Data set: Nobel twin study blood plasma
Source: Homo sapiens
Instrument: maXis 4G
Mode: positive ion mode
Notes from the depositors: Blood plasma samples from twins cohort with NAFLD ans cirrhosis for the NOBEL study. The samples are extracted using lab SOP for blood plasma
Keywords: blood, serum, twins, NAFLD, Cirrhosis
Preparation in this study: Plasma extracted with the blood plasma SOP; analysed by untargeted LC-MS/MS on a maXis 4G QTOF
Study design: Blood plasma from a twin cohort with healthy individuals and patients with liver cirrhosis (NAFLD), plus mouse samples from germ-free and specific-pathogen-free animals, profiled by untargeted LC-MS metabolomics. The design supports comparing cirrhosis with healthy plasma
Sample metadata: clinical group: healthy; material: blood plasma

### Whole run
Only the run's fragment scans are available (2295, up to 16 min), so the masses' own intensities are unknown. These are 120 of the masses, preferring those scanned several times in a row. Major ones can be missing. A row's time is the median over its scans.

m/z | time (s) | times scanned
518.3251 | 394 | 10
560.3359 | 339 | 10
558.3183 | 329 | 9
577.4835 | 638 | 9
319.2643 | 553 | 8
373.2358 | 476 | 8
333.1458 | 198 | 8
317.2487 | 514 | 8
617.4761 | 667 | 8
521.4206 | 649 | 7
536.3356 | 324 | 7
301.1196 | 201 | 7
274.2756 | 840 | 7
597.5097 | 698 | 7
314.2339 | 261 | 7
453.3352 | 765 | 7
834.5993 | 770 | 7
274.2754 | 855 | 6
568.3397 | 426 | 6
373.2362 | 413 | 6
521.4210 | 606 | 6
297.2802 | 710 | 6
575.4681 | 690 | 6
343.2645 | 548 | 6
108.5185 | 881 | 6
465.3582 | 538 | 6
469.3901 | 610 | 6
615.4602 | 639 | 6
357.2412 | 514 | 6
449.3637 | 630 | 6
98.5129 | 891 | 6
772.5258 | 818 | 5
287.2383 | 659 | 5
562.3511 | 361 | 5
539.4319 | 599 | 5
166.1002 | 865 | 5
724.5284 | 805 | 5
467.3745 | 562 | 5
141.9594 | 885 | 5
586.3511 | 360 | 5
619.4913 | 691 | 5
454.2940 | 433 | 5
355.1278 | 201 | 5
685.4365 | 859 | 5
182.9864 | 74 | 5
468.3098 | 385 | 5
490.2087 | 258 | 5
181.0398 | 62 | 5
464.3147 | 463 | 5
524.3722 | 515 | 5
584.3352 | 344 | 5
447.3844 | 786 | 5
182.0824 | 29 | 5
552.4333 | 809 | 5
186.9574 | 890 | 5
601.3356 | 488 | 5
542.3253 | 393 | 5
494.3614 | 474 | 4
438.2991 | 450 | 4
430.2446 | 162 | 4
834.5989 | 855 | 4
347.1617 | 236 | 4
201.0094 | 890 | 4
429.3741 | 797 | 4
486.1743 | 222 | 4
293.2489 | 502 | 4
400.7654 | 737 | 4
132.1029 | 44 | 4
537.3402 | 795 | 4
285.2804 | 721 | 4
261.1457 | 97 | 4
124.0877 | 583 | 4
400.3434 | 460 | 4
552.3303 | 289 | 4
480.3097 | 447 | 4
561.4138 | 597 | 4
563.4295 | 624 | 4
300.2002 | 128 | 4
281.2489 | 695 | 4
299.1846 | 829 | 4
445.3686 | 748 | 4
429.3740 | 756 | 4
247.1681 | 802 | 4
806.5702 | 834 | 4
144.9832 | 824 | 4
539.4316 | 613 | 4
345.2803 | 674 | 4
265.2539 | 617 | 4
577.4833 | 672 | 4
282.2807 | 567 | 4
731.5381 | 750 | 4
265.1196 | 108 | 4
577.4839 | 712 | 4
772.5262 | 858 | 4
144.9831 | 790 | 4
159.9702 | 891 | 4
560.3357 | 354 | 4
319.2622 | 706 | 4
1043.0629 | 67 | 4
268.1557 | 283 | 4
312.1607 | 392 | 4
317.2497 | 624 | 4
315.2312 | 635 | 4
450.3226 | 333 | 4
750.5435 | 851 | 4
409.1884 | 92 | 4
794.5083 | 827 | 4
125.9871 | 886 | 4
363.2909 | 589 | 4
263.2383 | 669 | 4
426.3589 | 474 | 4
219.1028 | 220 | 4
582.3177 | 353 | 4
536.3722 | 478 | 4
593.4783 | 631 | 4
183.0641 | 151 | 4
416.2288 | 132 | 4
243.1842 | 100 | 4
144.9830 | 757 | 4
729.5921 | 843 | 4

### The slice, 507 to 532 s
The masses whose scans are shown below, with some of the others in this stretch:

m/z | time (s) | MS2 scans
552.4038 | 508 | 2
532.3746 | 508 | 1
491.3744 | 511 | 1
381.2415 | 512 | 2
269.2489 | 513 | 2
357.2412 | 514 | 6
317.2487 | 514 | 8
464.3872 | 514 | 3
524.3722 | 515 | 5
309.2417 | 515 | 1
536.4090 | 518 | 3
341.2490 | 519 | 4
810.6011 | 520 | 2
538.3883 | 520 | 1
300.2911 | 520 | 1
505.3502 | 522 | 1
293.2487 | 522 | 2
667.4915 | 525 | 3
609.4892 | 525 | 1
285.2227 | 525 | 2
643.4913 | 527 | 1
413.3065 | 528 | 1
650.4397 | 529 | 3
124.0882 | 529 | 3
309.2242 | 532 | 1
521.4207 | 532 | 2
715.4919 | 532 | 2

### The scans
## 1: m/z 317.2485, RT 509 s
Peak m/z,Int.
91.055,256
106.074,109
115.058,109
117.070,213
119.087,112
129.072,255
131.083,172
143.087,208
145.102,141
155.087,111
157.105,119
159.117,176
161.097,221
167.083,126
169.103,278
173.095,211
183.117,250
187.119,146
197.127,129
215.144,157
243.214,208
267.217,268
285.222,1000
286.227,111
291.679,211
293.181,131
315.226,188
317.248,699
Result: The ion is C21H33O2+. Estimated probability 0.97.
Fragment ions:
317.248 C21H33O2+ (precursor)
285.222 C20H29O+ loss of CH4O
215.144 C15H19O+ loss of C6H14O
169.103 C13H13+
161.097 C11H13O+ loss of C10H20O
159.117 C12H15+ loss of C9H18O2
155.087 C12H11+
145.102 C11H13+ loss of C10H20O2
143.087 C11H11+ loss of C10H22O2
119.087 C9H11+ loss of C12H22O2
117.070 C9H9+
91.055 C7H7+

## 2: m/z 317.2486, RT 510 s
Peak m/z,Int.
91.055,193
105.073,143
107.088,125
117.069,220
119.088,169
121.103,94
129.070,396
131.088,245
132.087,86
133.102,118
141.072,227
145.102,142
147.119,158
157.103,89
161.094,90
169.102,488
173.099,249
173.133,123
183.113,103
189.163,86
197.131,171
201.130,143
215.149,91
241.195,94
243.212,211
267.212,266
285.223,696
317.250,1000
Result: The ion is C21H33O2+. Estimated probability 1.00.
Fragment ions:
317.250 C21H33O2+ (precursor)
285.223 C20H29O+ loss of CH4O
267.212 C20H27+
243.212 C18H27+ loss of C3H6O2
241.195 C18H25+ loss of C3H8O2
201.130 C14H17O+ loss of C7H16O
189.163 C14H21+ loss of C7H12O2
173.133 C13H17+ loss of C8H16O2
169.102 C13H13+
157.103 C12H13+ loss of C9H20O2
145.102 C11H13+ loss of C10H20O2
141.072 C11H9+
133.102 C10H13+ loss of C11H20O2
129.070 C10H9+ loss of C11H24O2
121.103 C9H13+ loss of C12H20O2
117.069 C9H9+
91.055 C7H7+

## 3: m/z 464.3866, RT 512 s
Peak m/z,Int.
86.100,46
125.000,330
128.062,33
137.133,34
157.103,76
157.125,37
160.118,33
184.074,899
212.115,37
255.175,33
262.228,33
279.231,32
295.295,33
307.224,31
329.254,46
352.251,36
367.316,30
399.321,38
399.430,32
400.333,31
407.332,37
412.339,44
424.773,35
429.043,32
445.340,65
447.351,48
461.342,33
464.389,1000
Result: Ion C25H55NO4P+, likely [M+H]+ of C25H54NO4P; structure open. This scan alone may not settle the call. Estimated probability 0.86.
Fragment ions:
464.389 C25H55NO4P+ (precursor)
407.332 C22H48O4P+ loss of C3H7N
184.074 C5H15NO4P+
157.103 C12H13+
125.000 C2H6O4P+
Chance of each structure:
CC(C)CCCC(C)CCCC(C)CCCC(C)CCOP(=O)([O-])OCC[N+](C)(C)C as [M+H]+ (0.10)
2-[hydroxy(icosoxy)phosphoryl]oxyethyl-trimethylazanium, CCCCCCCCCCCCCCCCCCCCOP(=O)(O)OCC[N+](C)(C)C as [M+H]+ (0.03)
none of these (0.87)

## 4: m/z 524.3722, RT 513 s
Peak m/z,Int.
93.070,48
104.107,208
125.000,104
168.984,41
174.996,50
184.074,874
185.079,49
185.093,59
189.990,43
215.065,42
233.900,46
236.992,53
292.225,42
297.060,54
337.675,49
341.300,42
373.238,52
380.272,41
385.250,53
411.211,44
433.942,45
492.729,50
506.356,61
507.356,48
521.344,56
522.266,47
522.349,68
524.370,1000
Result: LPC 18:0, C26H54NO7P, [M+H]+; lysophosphatidylcholine by its class-specific fragments.
Fragment ions:
524.370 C26H55NO7P+ (precursor)
373.238 C16H38O7P+ loss of C10H17N
185.093 C6H18O4P+
184.074 C5H15NO4P+
125.000 C2H6O4P+
104.107 C5H14NO+
93.070 C7H9+

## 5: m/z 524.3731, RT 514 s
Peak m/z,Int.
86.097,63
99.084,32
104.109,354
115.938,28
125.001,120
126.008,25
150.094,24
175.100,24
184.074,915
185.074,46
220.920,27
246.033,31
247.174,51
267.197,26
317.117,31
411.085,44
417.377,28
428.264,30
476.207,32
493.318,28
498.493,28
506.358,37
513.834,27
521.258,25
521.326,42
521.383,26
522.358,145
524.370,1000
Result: Fragments are those of a lysophosphatidylcholine. Mass fits LPC 18:0, C26H54NO7P, as [M+H]+.
Fragment ions:
524.370 C26H55NO7P+ (precursor)
184.074 C5H15NO4P+
125.001 C2H6O4P+
104.109 C5H14NO+
86.097 C5H12N+

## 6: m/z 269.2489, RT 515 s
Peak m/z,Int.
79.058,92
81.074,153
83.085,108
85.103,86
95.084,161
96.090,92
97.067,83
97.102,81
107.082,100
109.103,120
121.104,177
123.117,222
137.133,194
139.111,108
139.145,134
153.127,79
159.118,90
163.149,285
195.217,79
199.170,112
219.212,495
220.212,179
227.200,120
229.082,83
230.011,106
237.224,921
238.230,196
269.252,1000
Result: Ion C17H33O2+, likely [M+H]+ of C17H32O2; structure open. This scan alone may not settle the call. Estimated probability 0.72.
Fragment ions:
269.252 C17H33O2+ (precursor)
237.224 C16H29O+ loss of CH4O
227.200 C14H27O2+ loss of C3H6
219.212 C16H27+
199.170 C12H23O2+ loss of C5H10
153.127 C10H17O+ loss of C7H16O
137.133 C10H17+ loss of C7H16O2
123.117 C9H15+ loss of C8H18O2
97.102 C7H13+ loss of C10H20O2
97.067 C6H9O+ loss of C11H24O
83.085 C6H11+ loss of C11H22O2

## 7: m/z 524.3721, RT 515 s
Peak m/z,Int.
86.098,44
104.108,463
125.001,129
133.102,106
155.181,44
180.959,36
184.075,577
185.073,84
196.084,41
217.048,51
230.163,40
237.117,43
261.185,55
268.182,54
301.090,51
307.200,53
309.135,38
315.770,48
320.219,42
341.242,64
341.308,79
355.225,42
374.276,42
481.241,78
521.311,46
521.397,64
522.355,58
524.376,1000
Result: lysophosphatidylcholine; LPC 18:0; C26H54NO7P; [M+H]+.
Fragment ions:
524.376 C26H55NO7P+ (precursor)
355.225 C16H36O6P+ loss of C10H19NO
341.308 C21H41O3+ loss of C5H14NO4P
261.185 C17H25O2+
217.048 C5H14O7P+
184.075 C5H15NO4P+
155.181 C11H23+
133.102 C10H13+
125.001 C2H6O4P+
104.108 C5H14NO+
86.098 C5H12N+

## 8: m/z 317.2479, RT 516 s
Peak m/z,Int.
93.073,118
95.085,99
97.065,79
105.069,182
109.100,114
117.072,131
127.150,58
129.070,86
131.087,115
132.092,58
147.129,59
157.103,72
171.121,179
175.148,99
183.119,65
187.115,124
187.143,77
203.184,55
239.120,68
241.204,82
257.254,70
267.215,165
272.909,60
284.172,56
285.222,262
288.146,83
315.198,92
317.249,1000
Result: Best ion formula, uncertain: C21H33O2+.

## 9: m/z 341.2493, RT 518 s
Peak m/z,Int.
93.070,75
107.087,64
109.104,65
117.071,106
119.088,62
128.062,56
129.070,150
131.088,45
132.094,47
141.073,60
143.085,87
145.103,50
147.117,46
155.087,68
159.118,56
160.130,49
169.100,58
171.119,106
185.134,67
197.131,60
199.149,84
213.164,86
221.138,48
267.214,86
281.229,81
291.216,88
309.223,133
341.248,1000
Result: A weak lead: FA 22:6;O methyl ester, C23H34O3, [M+H-H2O]+. Estimated probability 0.55.
Fragment ions:
341.248 C23H33O2+ (precursor)
309.223 C22H29O+ loss of CH4O
281.229 C21H29+ loss of C2H4O2
267.214 C20H27+ loss of C3H6O2
213.164 C16H21+ loss of C7H12O2
199.149 C15H19+ loss of C8H14O2
185.134 C14H17+ loss of C9H16O2
171.119 C13H15+ loss of C10H18O2
159.118 C12H15+ loss of C11H18O2
155.087 C12H11+ loss of C11H22O2
147.117 C11H15+ loss of C12H18O2
145.103 C11H13+ loss of C12H20O2
143.085 C11H11+ loss of C12H22O2
129.070 C10H9+
119.088 C9H11+
117.071 C9H9+
107.087 C8H11+
93.070 C7H9+

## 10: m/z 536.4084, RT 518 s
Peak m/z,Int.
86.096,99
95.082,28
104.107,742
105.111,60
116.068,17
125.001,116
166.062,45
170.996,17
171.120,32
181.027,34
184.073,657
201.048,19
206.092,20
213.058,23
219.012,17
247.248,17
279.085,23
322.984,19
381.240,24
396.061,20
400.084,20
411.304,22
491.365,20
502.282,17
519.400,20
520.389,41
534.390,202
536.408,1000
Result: A weak lead: LPC O-20:1, C28H58NO6P, [M+H]+. Estimated probability 0.53.
Fragment ions:
536.408 C28H59NO6P+ (precursor)
184.073 C5H15NO4P+
181.027 C5H10O5P+
166.062 C5H13NO3P+
125.001 C2H6O4P+
104.107 C5H14NO+
86.096 C5H12N+

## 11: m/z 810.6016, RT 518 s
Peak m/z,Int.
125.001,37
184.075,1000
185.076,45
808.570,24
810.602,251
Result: phosphatidylcholine; PC 38:4; C46H84NO8P; [M+H]+. Only the total of carbons and double bonds is known.
Fragment ions:
810.602 C46H85NO8P+ (precursor)
184.075 C5H15NO4P+

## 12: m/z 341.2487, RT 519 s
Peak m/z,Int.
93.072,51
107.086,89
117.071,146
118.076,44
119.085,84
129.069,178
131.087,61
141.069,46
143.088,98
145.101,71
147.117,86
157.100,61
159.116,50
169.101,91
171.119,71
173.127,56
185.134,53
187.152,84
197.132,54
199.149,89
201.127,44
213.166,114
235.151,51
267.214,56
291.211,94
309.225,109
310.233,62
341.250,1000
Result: A weak lead: FA 22:6;O methyl ester, C23H34O3, [M+H-H2O]+. Estimated probability 0.54.
Fragment ions:
341.250 C23H33O2+ (precursor)
309.225 C22H29O+ loss of CH4O
291.211 C22H27+
267.214 C20H27+ loss of C3H6O2
213.166 C16H21+ loss of C7H12O2
201.127 C14H17O+ loss of C9H16O
199.149 C15H19+ loss of C8H14O2
197.132 C15H17+ loss of C8H16O2
185.134 C14H17+ loss of C9H16O2
171.119 C13H15+ loss of C10H18O2
169.101 C13H13+ loss of C10H20O2
147.117 C11H15+ loss of C12H18O2
145.101 C11H13+ loss of C12H20O2
143.088 C11H11+ loss of C12H22O2
131.087 C10H11+
129.069 C10H9+
119.085 C9H11+
117.071 C9H9+
107.086 C8H11+
93.072 C7H9+

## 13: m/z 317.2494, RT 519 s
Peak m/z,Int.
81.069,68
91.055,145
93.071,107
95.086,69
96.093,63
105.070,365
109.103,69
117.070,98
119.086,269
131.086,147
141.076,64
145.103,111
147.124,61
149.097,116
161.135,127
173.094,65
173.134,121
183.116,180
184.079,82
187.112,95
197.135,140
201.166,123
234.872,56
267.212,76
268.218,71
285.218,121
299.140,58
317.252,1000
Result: The ion is C21H33O2+. Estimated probability 0.98.
Fragment ions:
317.252 C21H33O2+ (precursor)
267.212 C20H27+
201.166 C15H21+ loss of C6H12O2
187.112 C13H15O+ loss of C8H18O
173.134 C13H17+ loss of C8H16O2
149.097 C10H13O+ loss of C11H20O
145.103 C11H13+ loss of C10H20O2
131.086 C10H11+ loss of C11H22O2
119.086 C9H11+ loss of C12H22O2
117.070 C9H9+
109.103 C8H13+
105.070 C8H9+
95.086 C7H11+
93.071 C7H9+
91.055 C7H7+
81.069 C6H9+

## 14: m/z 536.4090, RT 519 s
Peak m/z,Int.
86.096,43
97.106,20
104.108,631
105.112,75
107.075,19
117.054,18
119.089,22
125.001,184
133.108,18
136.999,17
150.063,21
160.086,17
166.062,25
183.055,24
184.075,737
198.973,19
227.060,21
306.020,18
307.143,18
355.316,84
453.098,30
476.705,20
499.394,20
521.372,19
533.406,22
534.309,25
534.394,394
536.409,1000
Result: A weak lead: LPC O-20:1, C28H58NO6P, [M+H]+. Estimated probability 0.53.
Fragment ions:
536.409 C28H59NO6P+ (precursor)
184.075 C5H15NO4P+
125.001 C2H6O4P+
104.108 C5H14NO+
86.096 C5H12N+

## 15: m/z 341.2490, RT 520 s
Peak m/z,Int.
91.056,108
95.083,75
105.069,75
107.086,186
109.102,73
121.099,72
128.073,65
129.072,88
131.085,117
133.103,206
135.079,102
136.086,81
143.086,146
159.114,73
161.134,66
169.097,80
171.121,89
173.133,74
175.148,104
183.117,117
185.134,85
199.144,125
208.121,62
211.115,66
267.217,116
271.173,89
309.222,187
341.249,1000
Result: Best ion formula, uncertain: C23H33O2+. Estimated probability 0.80.
Fragment ions:
341.249 C23H33O2+ (precursor)
309.222 C22H29O+ loss of CH4O
271.173 C18H23O2+ loss of C5H10
211.115 C15H15O+ loss of C8H18O
185.134 C14H17+ loss of C9H16O2
183.117 C14H15+ loss of C9H18O2
175.148 C13H19+ loss of C10H14O2
173.133 C13H17+ loss of C10H16O2
161.134 C12H17+ loss of C11H16O2
143.086 C11H11+ loss of C12H22O2
133.103 C10H13+
129.072 C10H9+
109.102 C8H13+
107.086 C8H11+

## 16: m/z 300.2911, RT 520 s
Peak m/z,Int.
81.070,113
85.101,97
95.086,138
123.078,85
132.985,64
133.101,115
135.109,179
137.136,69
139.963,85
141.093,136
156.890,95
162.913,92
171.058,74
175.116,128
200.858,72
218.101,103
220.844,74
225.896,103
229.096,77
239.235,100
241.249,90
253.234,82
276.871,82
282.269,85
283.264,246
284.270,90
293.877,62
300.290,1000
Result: The ion is C18H38NO2+.

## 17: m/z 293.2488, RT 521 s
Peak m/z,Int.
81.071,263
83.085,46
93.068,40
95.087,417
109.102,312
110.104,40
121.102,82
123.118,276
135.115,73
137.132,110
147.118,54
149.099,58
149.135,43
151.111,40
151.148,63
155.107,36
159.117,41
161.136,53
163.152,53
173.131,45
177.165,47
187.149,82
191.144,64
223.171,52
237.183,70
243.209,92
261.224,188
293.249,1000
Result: A weak lead: FA 18:3 methyl ester, C19H32O2, [M+H]+. Estimated probability 0.52.
Fragment ions:
293.249 C19H33O2+ (precursor)
261.224 C18H29O+ loss of CH4O
223.171 C14H23O2+ loss of C5H10
191.144 C13H19O+ loss of C6H14O
177.165 C13H21+ loss of C6H12O2
159.117 C12H15+
155.107 C9H15O2+ loss of C10H18
151.148 C11H19+ loss of C8H14O2
151.111 C10H15O+ loss of C9H18O
147.118 C11H15+ loss of C8H18O2
137.132 C10H17+ loss of C9H16O2
123.118 C9H15+ loss of C10H18O2
121.102 C9H13+ loss of C10H20O2
109.102 C8H13+ loss of C11H20O2
95.087 C7H11+ loss of C12H22O2
83.085 C6H11+
81.071 C6H9+

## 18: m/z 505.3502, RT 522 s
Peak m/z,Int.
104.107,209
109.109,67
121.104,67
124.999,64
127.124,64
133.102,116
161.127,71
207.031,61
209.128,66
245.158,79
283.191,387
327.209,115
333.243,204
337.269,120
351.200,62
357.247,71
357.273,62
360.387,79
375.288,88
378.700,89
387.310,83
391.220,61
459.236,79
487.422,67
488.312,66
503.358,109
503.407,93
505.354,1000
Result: Best ion formula, uncertain: C28H50NaO6+. This scan alone may not settle the call.

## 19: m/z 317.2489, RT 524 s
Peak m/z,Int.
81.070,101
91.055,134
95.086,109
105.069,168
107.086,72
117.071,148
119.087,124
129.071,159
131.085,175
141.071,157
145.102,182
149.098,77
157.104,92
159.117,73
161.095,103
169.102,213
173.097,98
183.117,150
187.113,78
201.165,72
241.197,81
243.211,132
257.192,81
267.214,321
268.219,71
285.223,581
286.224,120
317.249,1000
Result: The ion is C21H33O2+. Estimated probability 0.99.
Fragment ions:
317.249 C21H33O2+ (precursor)
285.223 C20H29O+ loss of CH4O
267.214 C20H27+
257.192 C18H25O+ loss of C3H8O
243.211 C18H27+ loss of C3H6O2
241.197 C18H25+ loss of C3H8O2
201.165 C15H21+ loss of C6H12O2
187.113 C13H15O+ loss of C8H18O
173.097 C12H13O+ loss of C9H20O
169.102 C13H13+
159.117 C12H15+ loss of C9H18O2
149.098 C10H13O+ loss of C11H20O
145.102 C11H13+ loss of C10H20O2
141.071 C11H9+
131.085 C10H11+ loss of C11H22O2
129.071 C10H9+ loss of C11H24O2
119.087 C9H11+ loss of C12H22O2
117.071 C9H9+
107.086 C8H11+
105.069 C8H9+
95.086 C7H11+
91.055 C7H7+
81.070 C6H9+

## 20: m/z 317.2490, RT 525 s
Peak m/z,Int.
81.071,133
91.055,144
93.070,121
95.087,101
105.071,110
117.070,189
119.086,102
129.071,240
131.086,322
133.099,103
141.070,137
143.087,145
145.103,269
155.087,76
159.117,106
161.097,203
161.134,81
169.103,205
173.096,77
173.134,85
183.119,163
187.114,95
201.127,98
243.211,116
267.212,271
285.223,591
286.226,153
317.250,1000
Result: The ion is C21H33O2+. Estimated probability 0.99. Class: Fatty Acyls.
Fragment ions:
317.250 C21H33O2+ (precursor)
285.223 C20H29O+ loss of CH4O
267.212 C20H27+
243.211 C18H27+ loss of C3H6O2
201.127 C14H17O+ loss of C7H16O
187.114 C13H15O+ loss of C8H18O
173.134 C13H17+ loss of C8H16O2
173.096 C12H13O+ loss of C9H20O
169.103 C13H13+
161.134 C12H17+ loss of C9H16O2
161.097 C11H13O+ loss of C10H20O
159.117 C12H15+ loss of C9H18O2
155.087 C12H11+
145.103 C11H13+ loss of C10H20O2
143.087 C11H11+ loss of C10H22O2
141.070 C11H9+
131.086 C10H11+ loss of C11H22O2
129.071 C10H9+ loss of C11H24O2
119.086 C9H11+ loss of C12H22O2
117.070 C9H9+
105.071 C8H9+
95.087 C7H11+
93.070 C7H9+
91.055 C7H7+
81.071 C6H9+

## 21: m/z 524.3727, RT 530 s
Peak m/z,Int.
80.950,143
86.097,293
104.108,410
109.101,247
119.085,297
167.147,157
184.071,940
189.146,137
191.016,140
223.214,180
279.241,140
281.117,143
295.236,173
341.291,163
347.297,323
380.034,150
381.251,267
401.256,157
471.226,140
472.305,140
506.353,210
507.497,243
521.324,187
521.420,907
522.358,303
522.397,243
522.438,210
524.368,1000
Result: Fragments with one fitting formula: 104.108 C5H14NO+, 86.097 C5H12N+. No formula scored well. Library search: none.

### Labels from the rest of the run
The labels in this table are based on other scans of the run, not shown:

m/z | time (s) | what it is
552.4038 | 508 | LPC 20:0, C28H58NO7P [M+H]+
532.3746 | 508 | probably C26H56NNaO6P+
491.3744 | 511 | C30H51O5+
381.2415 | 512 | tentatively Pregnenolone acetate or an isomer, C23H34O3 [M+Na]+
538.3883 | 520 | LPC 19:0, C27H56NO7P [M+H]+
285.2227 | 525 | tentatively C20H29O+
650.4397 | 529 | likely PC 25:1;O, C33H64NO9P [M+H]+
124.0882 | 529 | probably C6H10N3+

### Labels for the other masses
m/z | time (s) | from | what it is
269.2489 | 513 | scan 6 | probably C17H32O2 [M+H]+
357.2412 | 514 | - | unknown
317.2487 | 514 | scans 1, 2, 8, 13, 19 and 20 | C21H33O2+
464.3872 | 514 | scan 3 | probably C25H54NO4P [M+H]+
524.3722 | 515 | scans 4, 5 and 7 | LPC 18:0, C26H54NO7P [M+H]+
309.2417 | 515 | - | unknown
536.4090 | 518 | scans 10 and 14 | tentatively LPC O-20:1, C28H58NO6P [M+H]+
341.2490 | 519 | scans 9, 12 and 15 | tentatively FA 22:6;O methyl ester, C23H34O3 [M+H-H2O]+
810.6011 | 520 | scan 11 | PC 38:4, C46H84NO8P [M+H]+
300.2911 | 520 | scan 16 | probably C18H38NO2+
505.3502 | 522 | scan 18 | tentatively C28H50NaO6+
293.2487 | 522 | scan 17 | tentatively FA 18:3 methyl ester, C19H32O2 [M+H]+
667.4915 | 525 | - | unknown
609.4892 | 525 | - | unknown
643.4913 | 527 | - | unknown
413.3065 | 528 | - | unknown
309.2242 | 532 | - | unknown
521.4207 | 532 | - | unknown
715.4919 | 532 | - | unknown